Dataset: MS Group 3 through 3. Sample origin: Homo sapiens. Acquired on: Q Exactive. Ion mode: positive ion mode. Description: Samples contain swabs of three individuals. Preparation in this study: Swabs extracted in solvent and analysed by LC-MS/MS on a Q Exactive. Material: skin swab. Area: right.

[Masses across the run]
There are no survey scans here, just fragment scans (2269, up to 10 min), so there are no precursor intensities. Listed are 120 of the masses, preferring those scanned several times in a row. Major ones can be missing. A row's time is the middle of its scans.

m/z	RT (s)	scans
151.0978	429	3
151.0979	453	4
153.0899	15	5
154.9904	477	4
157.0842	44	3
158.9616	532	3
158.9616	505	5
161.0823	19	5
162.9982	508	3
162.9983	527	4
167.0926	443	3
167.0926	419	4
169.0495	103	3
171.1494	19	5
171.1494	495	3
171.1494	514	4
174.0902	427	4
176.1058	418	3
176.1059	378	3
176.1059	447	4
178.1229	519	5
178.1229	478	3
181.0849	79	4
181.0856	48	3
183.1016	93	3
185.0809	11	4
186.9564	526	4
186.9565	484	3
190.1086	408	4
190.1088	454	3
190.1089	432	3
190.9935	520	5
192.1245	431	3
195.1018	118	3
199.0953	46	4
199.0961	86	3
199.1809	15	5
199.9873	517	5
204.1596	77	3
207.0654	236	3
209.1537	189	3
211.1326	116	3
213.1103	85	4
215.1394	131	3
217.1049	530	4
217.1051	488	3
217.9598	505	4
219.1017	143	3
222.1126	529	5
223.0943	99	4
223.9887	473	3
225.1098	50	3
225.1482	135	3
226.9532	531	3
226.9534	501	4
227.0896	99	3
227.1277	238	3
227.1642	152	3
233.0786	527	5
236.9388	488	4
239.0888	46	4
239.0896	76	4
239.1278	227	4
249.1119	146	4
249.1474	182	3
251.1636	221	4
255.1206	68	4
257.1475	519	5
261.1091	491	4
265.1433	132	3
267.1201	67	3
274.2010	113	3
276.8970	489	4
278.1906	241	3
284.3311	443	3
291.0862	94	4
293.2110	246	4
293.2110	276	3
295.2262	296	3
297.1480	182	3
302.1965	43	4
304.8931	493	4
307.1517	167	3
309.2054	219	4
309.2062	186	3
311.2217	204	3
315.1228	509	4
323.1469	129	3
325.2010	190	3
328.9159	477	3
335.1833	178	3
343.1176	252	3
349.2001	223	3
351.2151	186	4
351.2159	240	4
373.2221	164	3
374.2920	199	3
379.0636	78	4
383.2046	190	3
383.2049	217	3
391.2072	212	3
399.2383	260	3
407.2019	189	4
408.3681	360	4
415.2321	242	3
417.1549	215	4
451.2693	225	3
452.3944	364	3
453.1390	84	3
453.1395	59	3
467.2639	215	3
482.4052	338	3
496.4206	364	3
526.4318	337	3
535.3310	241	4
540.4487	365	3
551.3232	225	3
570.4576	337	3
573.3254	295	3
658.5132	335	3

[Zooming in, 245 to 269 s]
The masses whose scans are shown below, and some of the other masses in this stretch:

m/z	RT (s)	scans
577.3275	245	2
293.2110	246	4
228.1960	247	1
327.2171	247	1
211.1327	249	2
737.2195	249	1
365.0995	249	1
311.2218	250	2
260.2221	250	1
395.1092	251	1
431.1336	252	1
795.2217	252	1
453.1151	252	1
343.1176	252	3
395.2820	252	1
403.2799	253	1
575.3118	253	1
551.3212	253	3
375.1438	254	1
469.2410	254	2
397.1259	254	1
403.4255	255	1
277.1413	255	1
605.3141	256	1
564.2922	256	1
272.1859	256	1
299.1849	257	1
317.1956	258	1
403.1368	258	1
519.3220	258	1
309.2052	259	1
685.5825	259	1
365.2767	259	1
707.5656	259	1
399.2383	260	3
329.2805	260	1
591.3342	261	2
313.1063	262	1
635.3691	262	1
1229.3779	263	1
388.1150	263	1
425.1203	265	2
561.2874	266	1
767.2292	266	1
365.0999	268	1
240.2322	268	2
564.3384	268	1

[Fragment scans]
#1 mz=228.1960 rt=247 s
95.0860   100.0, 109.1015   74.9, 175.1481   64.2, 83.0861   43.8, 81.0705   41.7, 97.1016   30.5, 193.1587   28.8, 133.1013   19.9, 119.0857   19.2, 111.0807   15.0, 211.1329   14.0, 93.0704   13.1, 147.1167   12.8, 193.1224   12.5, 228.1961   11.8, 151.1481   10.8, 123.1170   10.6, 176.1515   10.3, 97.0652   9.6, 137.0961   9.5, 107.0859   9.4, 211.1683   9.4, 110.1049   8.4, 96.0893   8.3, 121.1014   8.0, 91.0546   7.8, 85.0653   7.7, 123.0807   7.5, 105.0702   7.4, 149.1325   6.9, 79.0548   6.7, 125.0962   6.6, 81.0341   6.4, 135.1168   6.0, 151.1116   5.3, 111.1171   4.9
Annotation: The ion is C13H26NO2+. Class: Fatty Acyls.
Assigned peaks: 228.1961 C13H26NO2+ precursor | 193.1587 C13H21O+ (loss of H2O + NH3) | 175.1481 C13H19+ (loss of 2 H2O + NH3) | 151.1481 C11H19+ (loss of C2H7NO2) | 151.1116 C10H15O+ | 149.1325 C11H17+ | 147.1167 C11H15+ | 135.1168 C10H15+ | 133.1013 C10H13+ | 125.0962 C8H13O+ (loss of C5H13NO) | 123.1170 C9H15+ (loss of C4H11NO2) | 121.1014 C9H13+ | 119.0857 C9H11+ | 111.1171 C8H15+ (loss of C5H11NO2) | 111.0807 C7H11O+ (loss of C6H15NO) | 109.1015 C8H13+ (loss of C5H13NO2) | 107.0859 C8H11+ | 105.0702 C8H9+ | 97.1016 C7H13+ (loss of C6H13NO2) | 97.0652 C6H9O+ (loss of C7H17NO) | 95.0860 C7H11+ (loss of C6H15NO2) | 93.0704 C7H9+ | 91.0546 C7H7+ | 85.0653 C5H9O+ (loss of C8H17NO) | 83.0861 C6H11+ (loss of C7H15NO2) | 81.0705 C6H9+ (loss of C7H17NO2) | 81.0341 C5H5O+ | 79.0548 C6H7+

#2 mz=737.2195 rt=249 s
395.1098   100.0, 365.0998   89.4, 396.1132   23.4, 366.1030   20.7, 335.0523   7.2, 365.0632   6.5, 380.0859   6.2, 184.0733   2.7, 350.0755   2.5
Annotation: Candidate ion formulas, none certain: C36H37N2O15+, score 0.23.

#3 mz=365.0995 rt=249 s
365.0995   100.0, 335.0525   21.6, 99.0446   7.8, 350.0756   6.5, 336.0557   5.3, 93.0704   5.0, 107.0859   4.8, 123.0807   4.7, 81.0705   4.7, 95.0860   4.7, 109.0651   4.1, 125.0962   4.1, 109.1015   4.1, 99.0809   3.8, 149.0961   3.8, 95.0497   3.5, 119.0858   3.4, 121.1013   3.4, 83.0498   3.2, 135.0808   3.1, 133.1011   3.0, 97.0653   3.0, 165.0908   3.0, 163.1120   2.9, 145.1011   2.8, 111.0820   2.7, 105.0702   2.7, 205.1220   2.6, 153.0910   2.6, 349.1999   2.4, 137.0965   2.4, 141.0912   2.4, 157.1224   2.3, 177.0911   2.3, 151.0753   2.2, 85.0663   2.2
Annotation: C19H18NaO6+; most likely C19H18O6 as [M+Na]+. No structure assigned.
Assigned peaks: 365.0995 C19H18NaO6+ precursor | 350.0756 C18H15NaO6+• | 335.0525 C17H12NaO6+ (loss of C2H6) | 177.0911 C11H13O2+ (loss of C8H5NaO4) | 165.0908 C10H13O2+ | 163.1120 C11H15O+ | 153.0910 C9H13O2+ | 151.0753 C9H11O2+ | 149.0961 C10H13O+ | 145.1011 C11H13+ | 141.0912 C8H13O2+ | 137.0965 C9H13O+ | 135.0808 C9H11O+ | 133.1011 C10H13+ | 125.0962 C8H13O+ | 121.1013 C9H13+ | 119.0858 C9H11+ | 109.1015 C8H13+ | 109.0651 C7H9O+ | 107.0859 C8H11+ | 105.0702 C8H9+ | 99.0809 C6H11O+ | 99.0446 C5H7O2+ | 97.0653 C6H9O+ | 95.0860 C7H11+ | 95.0497 C6H7O+ | 93.0704 C7H9+ | 83.0498 C5H7O+ | 81.0705 C6H9+

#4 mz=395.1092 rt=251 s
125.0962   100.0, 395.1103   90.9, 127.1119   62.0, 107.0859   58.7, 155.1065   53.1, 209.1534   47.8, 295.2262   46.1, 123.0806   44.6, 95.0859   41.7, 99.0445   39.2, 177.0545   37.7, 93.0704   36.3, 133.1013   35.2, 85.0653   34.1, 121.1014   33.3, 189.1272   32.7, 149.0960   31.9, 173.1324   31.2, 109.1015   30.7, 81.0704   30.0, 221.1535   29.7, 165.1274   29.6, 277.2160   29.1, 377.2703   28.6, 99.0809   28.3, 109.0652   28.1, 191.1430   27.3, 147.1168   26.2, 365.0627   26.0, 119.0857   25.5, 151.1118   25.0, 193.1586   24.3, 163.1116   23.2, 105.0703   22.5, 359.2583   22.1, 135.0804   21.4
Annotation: Small ions: 173.1324 C13H17+, 165.1274 C11H17O+, 151.1118 C10H15O+, 147.1168 C11H15+, 135.0804 C9H11O+, 133.1013 C10H13+, 127.1119 C8H15O+, 125.0962 C8H13O+, 121.1014 C9H13+, 119.0857 C9H11+, 109.1015 C8H13+, 109.0652 C7H9O+, 107.0859 C8H11+, 105.0703 C8H9+, 99.0809 C6H11O+, 99.0445 C5H7O2+, 95.0859 C7H11+, 93.0704 C7H9+, 85.0653 C5H9O+, 81.0704 C6H9+. Candidate ion formulas, none certain: C18H23N2O4S2+, score 0.37; C15H24O10P+, score 0.24.

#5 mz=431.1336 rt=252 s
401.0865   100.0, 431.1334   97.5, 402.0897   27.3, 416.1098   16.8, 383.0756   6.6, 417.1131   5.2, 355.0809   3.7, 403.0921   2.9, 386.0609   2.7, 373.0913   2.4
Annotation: C22H23O9+; most likely C22H22O9 as [M+H]+. No structure assigned.
Candidates for C22H22O9 [M+H]+, with the chance of each: 0.25 COc1ccc2c(c1OC)COc1c-2oc2c(OC)c(OC)c(OC)c(OC)c2c1=O | 0.07 COc1cc2c(cc1OC)-c1oc3c(OC)c(OC)c(OC)c(OC)c3c(=O)c1OC2 | 0.68 not listed
Assigned peaks: 431.1334 C22H23O9+ precursor | 416.1098 C21H20O9+• | 401.0865 C20H17O9+ (loss of C2H6) | 383.0756 C20H15O8+

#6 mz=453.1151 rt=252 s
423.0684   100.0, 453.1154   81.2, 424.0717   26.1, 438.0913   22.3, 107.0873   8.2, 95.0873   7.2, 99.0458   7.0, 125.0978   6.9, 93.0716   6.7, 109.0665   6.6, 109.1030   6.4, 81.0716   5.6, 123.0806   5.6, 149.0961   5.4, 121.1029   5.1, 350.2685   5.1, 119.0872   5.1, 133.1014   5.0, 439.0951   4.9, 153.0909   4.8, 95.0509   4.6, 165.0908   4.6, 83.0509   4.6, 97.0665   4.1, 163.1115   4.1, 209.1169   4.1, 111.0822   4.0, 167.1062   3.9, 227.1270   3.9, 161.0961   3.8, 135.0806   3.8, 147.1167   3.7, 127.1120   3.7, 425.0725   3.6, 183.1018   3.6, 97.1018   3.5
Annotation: Appears at about the same time as scan 5, and the two masses fit one molecule, C22H22O9, as [M+H]+ there and [M+Na]+ here. That would make the ion C22H22NaO9+.
Assigned peaks: 453.1154 C22H22NaO9+ precursor | 438.0913 C21H19NaO9+• | 423.0684 C20H16NaO9+ (loss of C2H6) | 209.1169 C12H17O3+ | 165.0908 C10H13O2+ | 163.1115 C11H15O+ | 153.0909 C9H13O2+ | 149.0961 C10H13O+ | 133.1014 C10H13+

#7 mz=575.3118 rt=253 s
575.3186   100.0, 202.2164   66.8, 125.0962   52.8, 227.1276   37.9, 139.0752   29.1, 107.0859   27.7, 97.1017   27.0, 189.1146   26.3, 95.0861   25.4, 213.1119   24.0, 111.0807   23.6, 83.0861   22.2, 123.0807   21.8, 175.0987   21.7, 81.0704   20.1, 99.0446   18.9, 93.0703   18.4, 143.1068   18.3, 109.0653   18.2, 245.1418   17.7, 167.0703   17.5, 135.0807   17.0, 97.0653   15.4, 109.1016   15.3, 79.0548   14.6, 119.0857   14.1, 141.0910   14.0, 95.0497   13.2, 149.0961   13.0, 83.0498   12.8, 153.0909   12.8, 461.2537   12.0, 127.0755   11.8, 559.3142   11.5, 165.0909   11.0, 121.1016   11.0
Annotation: Small ions: 149.0961 C10H13O+, 143.1068 C8H15O2+, 141.0910 C8H13O2+, 135.0807 C9H11O+, 127.0755 C7H11O2+, 125.0962 C8H13O+, 121.1016 C9H13+, 119.0857 C9H11+, 111.0807 C7H11O+, 109.1016 C8H13+, 109.0653 C7H9O+, 107.0859 C8H11+, 99.0446 C5H7O2+, 97.1017 C7H13+, 97.0653 C6H9O+, 95.0861 C7H11+, 95.0497 C6H7O+, 93.0703 C7H9+, 83.0861 C6H11+, 83.0498 C5H7O+, 81.0704 C6H9+, 79.0548 C6H7+. Candidate ion formulas, none certain: C34H43N2O6+, score 0.26.

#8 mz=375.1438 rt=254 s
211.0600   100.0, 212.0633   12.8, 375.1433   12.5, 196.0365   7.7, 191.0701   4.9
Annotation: C20H23O7+; most likely C20H22O7 as [M+H]+. No structure assigned.
Assigned peaks: 375.1433 C20H23O7+ precursor | 211.0600 C10H11O5+ (loss of C10H12O2) | 191.0701 C11H11O3+ (loss of C9H12O4)

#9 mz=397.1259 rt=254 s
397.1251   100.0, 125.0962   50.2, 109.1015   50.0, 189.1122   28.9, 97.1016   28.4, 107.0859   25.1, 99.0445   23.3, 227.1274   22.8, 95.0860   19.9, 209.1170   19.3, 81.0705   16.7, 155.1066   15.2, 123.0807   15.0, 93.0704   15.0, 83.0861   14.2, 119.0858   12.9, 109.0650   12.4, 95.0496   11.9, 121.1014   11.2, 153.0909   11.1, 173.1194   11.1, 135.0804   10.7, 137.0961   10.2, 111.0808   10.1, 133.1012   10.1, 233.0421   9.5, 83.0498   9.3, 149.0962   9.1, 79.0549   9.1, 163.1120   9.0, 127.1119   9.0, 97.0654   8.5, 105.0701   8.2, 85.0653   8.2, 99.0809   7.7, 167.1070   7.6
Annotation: Elutes with scan 8, and together they fit one molecule, C20H22O7, as [M+H]+ there and [M+Na]+ here. The ion is then C20H22NaO7+.
Assigned peaks: 397.1251 C20H22NaO7+ precursor | 233.0421 C10H10NaO5+ (loss of C10H12O2) | 227.1274 C12H19O4+ (loss of C8H3NaO3) | 209.1170 C12H17O3+ (loss of C8H5NaO4) | 189.1122 C9H17O4+ | 167.1070 C10H15O2+ | 163.1120 C11H15O+ | 155.1066 C9H15O2+ | 153.0909 C9H13O2+ | 149.0962 C10H13O+ | 137.0961 C9H13O+ | 135.0804 C9H11O+ | 133.1012 C10H13+ | 127.1119 C8H15O+ | 125.0962 C8H13O+ | 121.1014 C9H13+ | 119.0858 C9H11+ | 111.0808 C7H11O+ | 109.1015 C8H13+ | 109.0650 C7H9O+ | 107.0859 C8H11+ | 105.0701 C8H9+ | 99.0809 C6H11O+ | 99.0445 C5H7O2+ | 97.1016 C7H13+ | 97.0654 C6H9O+ | 95.0860 C7H11+ | 95.0496 C6H7O+ | 93.0704 C7H9+ | 85.0653 C5H9O+ | 83.0861 C6H11+ | 83.0498 C5H7O+ | 81.0705 C6H9+ | 79.0549 C6H7+

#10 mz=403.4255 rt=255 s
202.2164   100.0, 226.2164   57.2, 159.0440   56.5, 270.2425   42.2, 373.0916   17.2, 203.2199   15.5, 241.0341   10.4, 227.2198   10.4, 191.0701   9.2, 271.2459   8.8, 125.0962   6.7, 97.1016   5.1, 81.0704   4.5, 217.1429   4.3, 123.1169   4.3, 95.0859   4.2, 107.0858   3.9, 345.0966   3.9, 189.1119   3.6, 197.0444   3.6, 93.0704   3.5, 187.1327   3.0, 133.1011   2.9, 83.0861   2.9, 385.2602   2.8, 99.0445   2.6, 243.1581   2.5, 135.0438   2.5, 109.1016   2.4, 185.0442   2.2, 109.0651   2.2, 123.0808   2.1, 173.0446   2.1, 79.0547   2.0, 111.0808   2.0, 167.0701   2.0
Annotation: Possibly a dimer of the ion at 202.2164. Small ions: 125.0962 C8H13O+, 97.1016 C7H13+.

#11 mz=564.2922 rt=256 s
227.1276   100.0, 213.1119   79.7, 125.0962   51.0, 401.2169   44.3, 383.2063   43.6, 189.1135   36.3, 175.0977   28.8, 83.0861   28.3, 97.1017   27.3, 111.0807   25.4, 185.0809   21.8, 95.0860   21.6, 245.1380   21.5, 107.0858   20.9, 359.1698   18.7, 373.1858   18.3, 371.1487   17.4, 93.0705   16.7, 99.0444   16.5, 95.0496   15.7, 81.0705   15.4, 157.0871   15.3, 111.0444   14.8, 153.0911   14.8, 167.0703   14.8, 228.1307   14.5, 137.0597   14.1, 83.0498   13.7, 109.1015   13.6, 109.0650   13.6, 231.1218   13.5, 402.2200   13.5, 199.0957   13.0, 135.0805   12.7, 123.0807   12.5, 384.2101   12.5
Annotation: Small ions: 135.0805 C9H11O+, 125.0962 C8H13O+, 111.0807 C7H11O+, 111.0444 C6H7O2+, 109.1015 C8H13+, 109.0650 C7H9O+, 107.0858 C8H11+, 99.0444 C5H7O2+, 97.1017 C7H13+, 95.0860 C7H11+, 95.0496 C6H7O+, 93.0705 C7H9+, 83.0861 C6H11+, 83.0498 C5H7O+, 81.0705 C6H9+. Candidate ion formulas, none certain: C31H43NNaO7+, score 0.09.

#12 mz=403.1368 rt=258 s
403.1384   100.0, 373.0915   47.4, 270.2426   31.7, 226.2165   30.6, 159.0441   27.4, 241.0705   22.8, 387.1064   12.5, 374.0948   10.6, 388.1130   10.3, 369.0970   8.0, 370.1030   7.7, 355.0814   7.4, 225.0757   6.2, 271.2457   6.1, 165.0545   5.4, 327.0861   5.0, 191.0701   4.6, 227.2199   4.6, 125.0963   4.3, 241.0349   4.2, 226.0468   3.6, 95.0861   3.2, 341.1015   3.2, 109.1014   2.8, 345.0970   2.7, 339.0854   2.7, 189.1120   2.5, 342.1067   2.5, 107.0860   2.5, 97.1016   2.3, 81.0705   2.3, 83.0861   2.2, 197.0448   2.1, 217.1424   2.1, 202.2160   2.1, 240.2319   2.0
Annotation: Small ions: 125.0963 C8H13O+, 109.1014 C8H13+, 107.0860 C8H11+, 95.0861 C7H11+.

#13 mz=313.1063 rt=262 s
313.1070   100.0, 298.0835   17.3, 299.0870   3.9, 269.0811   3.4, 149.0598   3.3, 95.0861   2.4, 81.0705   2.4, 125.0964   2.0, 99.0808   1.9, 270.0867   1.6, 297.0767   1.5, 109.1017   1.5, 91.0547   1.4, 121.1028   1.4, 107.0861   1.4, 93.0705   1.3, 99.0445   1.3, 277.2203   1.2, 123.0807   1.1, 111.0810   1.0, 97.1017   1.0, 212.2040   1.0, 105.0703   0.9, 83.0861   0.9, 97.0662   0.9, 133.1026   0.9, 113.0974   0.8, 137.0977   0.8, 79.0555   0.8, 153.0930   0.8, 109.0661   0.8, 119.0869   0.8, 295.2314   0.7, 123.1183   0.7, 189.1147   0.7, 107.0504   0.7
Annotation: Best ion formula, uncertain: C18H17O5+.
Assigned peaks: 313.1070 C18H17O5+ precursor | 298.0835 C17H14O5+• | 297.0767 C17H13O5+ (loss of CH4) | 269.0811 C16H13O4+ (loss of C2H4O) | 149.0598 C9H9O2+ (loss of C9H8O3) | 111.0810 C7H11O+ | 107.0861 C8H11+ | 105.0703 C8H9+ | 99.0808 C6H11O+ | 99.0445 C5H7O2+ | 95.0861 C7H11+ | 93.0705 C7H9+ | 91.0547 C7H7+ | 83.0861 C6H11+ | 81.0705 C6H9+

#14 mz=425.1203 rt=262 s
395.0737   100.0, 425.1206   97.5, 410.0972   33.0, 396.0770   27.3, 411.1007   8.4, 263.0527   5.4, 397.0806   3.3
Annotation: [M+Na]+ of C21H22O8, probably Nobiletin, COc1ccc(-c2cc(=O)c3c(OC)c(OC)c(OC)c(OC)c3o2)cc1OC. Class: Flavonoids.
Candidates for C21H22O8 [M+Na]+, with the chance of each: 0.72 Nobiletin, COc1ccc(-c2cc(=O)c3c(OC)c(OC)c(OC)c(OC)c3o2)cc1OC | 0.28 not listed
Assigned peaks: 425.1206 C21H22NaO8+ precursor | 410.0972 C20H19NaO8+• | 395.0737 C19H16NaO8+ (loss of C2H6) | 263.0527 C11H12NaO6+ (loss of C10H10O2)

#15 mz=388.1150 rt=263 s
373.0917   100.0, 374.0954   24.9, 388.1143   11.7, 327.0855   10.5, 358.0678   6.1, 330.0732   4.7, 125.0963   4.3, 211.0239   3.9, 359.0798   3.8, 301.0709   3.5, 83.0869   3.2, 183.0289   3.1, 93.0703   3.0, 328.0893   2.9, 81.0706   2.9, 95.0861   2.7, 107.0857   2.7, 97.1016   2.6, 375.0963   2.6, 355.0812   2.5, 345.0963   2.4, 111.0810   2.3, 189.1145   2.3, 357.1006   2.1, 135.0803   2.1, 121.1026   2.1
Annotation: Best ion formula, uncertain: C21H19NNaO5+.
Assigned peaks: 388.1143 C21H19NNaO5+ precursor | 373.0917 C20H16NNaO5+• | 358.0678 C19H13NNaO5+ (loss of C2H6) | 330.0732 C18H13NNaO4+ (loss of C3H6O) | 125.0963 C8H13O+

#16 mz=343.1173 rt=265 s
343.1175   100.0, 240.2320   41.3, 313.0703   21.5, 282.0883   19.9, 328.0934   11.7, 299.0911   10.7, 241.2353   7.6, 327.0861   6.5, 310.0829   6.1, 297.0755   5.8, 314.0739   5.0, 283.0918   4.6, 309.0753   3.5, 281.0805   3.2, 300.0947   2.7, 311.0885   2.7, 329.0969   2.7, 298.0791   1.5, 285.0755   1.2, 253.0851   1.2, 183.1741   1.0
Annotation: This mass peaks at the same time as that of scan 3, and together they fit one molecule, C19H18O6, as [M+Na]+ there and [M+H]+ here. That would make the ion C19H19O6+.
Candidates for C19H18O6 [M+H]+, with the chance of each: 0.06 zapotin, COc1cccc(OC)c1-c1cc(=O)c2c(OC)c(OC)ccc2o1 | 0.05 Scutellarein tetramethyl ether, COc1ccc(-c2cc(=O)c3c(OC)c(OC)c(OC)cc3o2)cc1 | 0.04 7-hydroxy-5-methyl-2-(3,4,5-trimethoxyphenyl)chromen-4-one, COc1cc(-c2cc(=O)c3c(C)cc(O)cc3o2)cc(OC)c1OC | 0.03 7,3',4',5'-tetramethoxyflavone, COc1ccc2c(=O)cc(-c3cc(OC)c(OC)c(OC)c3)oc2c1 | 0.82 not listed
Assigned peaks: 343.1175 C19H19O6+ precursor | 328.0934 C18H16O6+• | 327.0861 C18H15O6+ (loss of CH4) | 313.0703 C17H13O6+ (loss of C2H6) | 310.0829 C18H14O5+• | 309.0753 C18H13O5+ | 299.0911 C17H15O5+ (loss of C2H4O) | 297.0755 C17H13O5+ (loss of C2H6O) | 282.0883 C17H14O4+• | 281.0805 C17H13O4+ (loss of C2H6O2)

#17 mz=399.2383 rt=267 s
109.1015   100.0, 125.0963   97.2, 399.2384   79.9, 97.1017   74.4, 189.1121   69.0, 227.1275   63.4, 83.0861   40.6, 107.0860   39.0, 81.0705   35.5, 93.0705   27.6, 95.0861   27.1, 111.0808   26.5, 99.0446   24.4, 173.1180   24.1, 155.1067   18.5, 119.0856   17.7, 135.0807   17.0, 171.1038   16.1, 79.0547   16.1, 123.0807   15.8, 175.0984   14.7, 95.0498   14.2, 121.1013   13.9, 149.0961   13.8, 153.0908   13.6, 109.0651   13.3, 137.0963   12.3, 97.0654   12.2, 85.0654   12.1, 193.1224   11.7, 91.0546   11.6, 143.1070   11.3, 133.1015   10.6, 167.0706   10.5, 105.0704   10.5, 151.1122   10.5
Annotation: C21H35O7+; most likely C21H34O7 as [M+H]+. No structure assigned.
Assigned peaks: 399.2384 C21H35O7+ precursor | 227.1275 C12H19O4+ (loss of C9H16O3) | 193.1224 C12H17O2+ | 189.1121 C9H17O4+ | 173.1180 C9H17O3+ | 167.0706 C9H11O3+ | 155.1067 C9H15O2+ | 153.0908 C9H13O2+ | 151.1122 C10H15O+ | 149.0961 C10H13O+ | 143.1070 C8H15O2+ | 137.0963 C9H13O+ | 135.0807 C9H11O+ | 133.1015 C10H13+ | 125.0963 C8H13O+ | 121.1013 C9H13+ | 119.0856 C9H11+ | 111.0808 C7H11O+ | 109.1015 C8H13+ | 109.0651 C7H9O+ | 107.0860 C8H11+ | 105.0704 C8H9+ | 99.0446 C5H7O2+ | 97.1017 C7H13+ | 97.0654 C6H9O+ | 95.0861 C7H11+ | 95.0498 C6H7O+ | 93.0705 C7H9+ | 91.0546 C7H7+ | 85.0654 C5H9O+ | 83.0861 C6H11+ | 81.0705 C6H9+ | 79.0547 C6H7+

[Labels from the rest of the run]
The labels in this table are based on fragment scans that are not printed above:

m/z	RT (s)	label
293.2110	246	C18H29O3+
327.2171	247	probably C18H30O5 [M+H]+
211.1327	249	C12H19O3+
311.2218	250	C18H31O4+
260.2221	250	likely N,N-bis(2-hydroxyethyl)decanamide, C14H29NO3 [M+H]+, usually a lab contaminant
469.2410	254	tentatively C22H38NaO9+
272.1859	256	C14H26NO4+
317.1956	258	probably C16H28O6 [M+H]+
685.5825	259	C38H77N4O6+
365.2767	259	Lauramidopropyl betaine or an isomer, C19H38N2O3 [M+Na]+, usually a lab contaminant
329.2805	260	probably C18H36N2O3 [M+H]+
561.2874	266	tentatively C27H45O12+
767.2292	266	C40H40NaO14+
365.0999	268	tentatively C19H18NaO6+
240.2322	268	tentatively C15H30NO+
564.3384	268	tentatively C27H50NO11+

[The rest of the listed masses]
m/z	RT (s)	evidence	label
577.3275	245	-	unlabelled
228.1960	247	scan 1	C13H26NO2+
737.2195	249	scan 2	unlabelled
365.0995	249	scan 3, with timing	probably [M+Na]+ of the molecule that gives 343.1176 (C19H18O6)
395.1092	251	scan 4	unlabelled
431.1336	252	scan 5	probably C22H22O9 [M+H]+
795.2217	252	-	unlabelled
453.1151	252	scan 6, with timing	probably [M+Na]+ of the molecule that gives 431.1336 (C22H22O9)
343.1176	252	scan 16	probably C19H18O6 [M+H]+
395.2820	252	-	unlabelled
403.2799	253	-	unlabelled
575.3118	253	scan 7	unlabelled
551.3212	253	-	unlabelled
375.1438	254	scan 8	probably C20H22O7 [M+H]+
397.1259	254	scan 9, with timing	probably [M+Na]+ of the molecule that gives 375.1438 (C20H22O7)
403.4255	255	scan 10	unlabelled
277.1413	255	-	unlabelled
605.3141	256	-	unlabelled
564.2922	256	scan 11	unlabelled
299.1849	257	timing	probably [M+H-H2O]+ of the molecule that gives 317.1956 (C16H28O6)
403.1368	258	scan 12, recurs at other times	unlabelled (perhaps background, or a peak's tail)
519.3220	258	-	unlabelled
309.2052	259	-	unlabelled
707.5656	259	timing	probably [2M+Na]+ of the molecule that gives 365.2767 (Lauramidopropyl betaine or an isomer), usually a lab contaminant
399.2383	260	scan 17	probably C21H34O7 [M+H]+
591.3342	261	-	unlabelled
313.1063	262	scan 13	tentatively C18H17O5+
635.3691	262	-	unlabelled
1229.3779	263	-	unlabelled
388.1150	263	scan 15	tentatively C21H19NNaO5+
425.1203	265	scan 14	likely Nobiletin, C21H22O8 [M+Na]+

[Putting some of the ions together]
- At 252 s, 2 masses probably come from one molecule, C22H22O9: 431.1336 [M+H]+ and 453.1151 [M+Na]+.
- At 252 s, 2 masses probably come from one molecule, C19H18O6: 343.1176 [M+H]+ and 365.0995 [M+Na]+.
- At 254 s, 2 masses probably come from one molecule, C20H22O7: 375.1438 [M+H]+ and 397.1259 [M+Na]+.
- At 258 s, 2 masses probably come from one molecule, C16H28O6: 317.1956 [M+H]+ and 299.1849 [M+H-H2O]+.
- At 259 s, 2 masses probably come from one molecule, Lauramidopropyl betaine or an isomer (C19H38N2O3), usually a lab contaminant: 365.2767 [M+Na]+ and 707.5656 [2M+Na]+.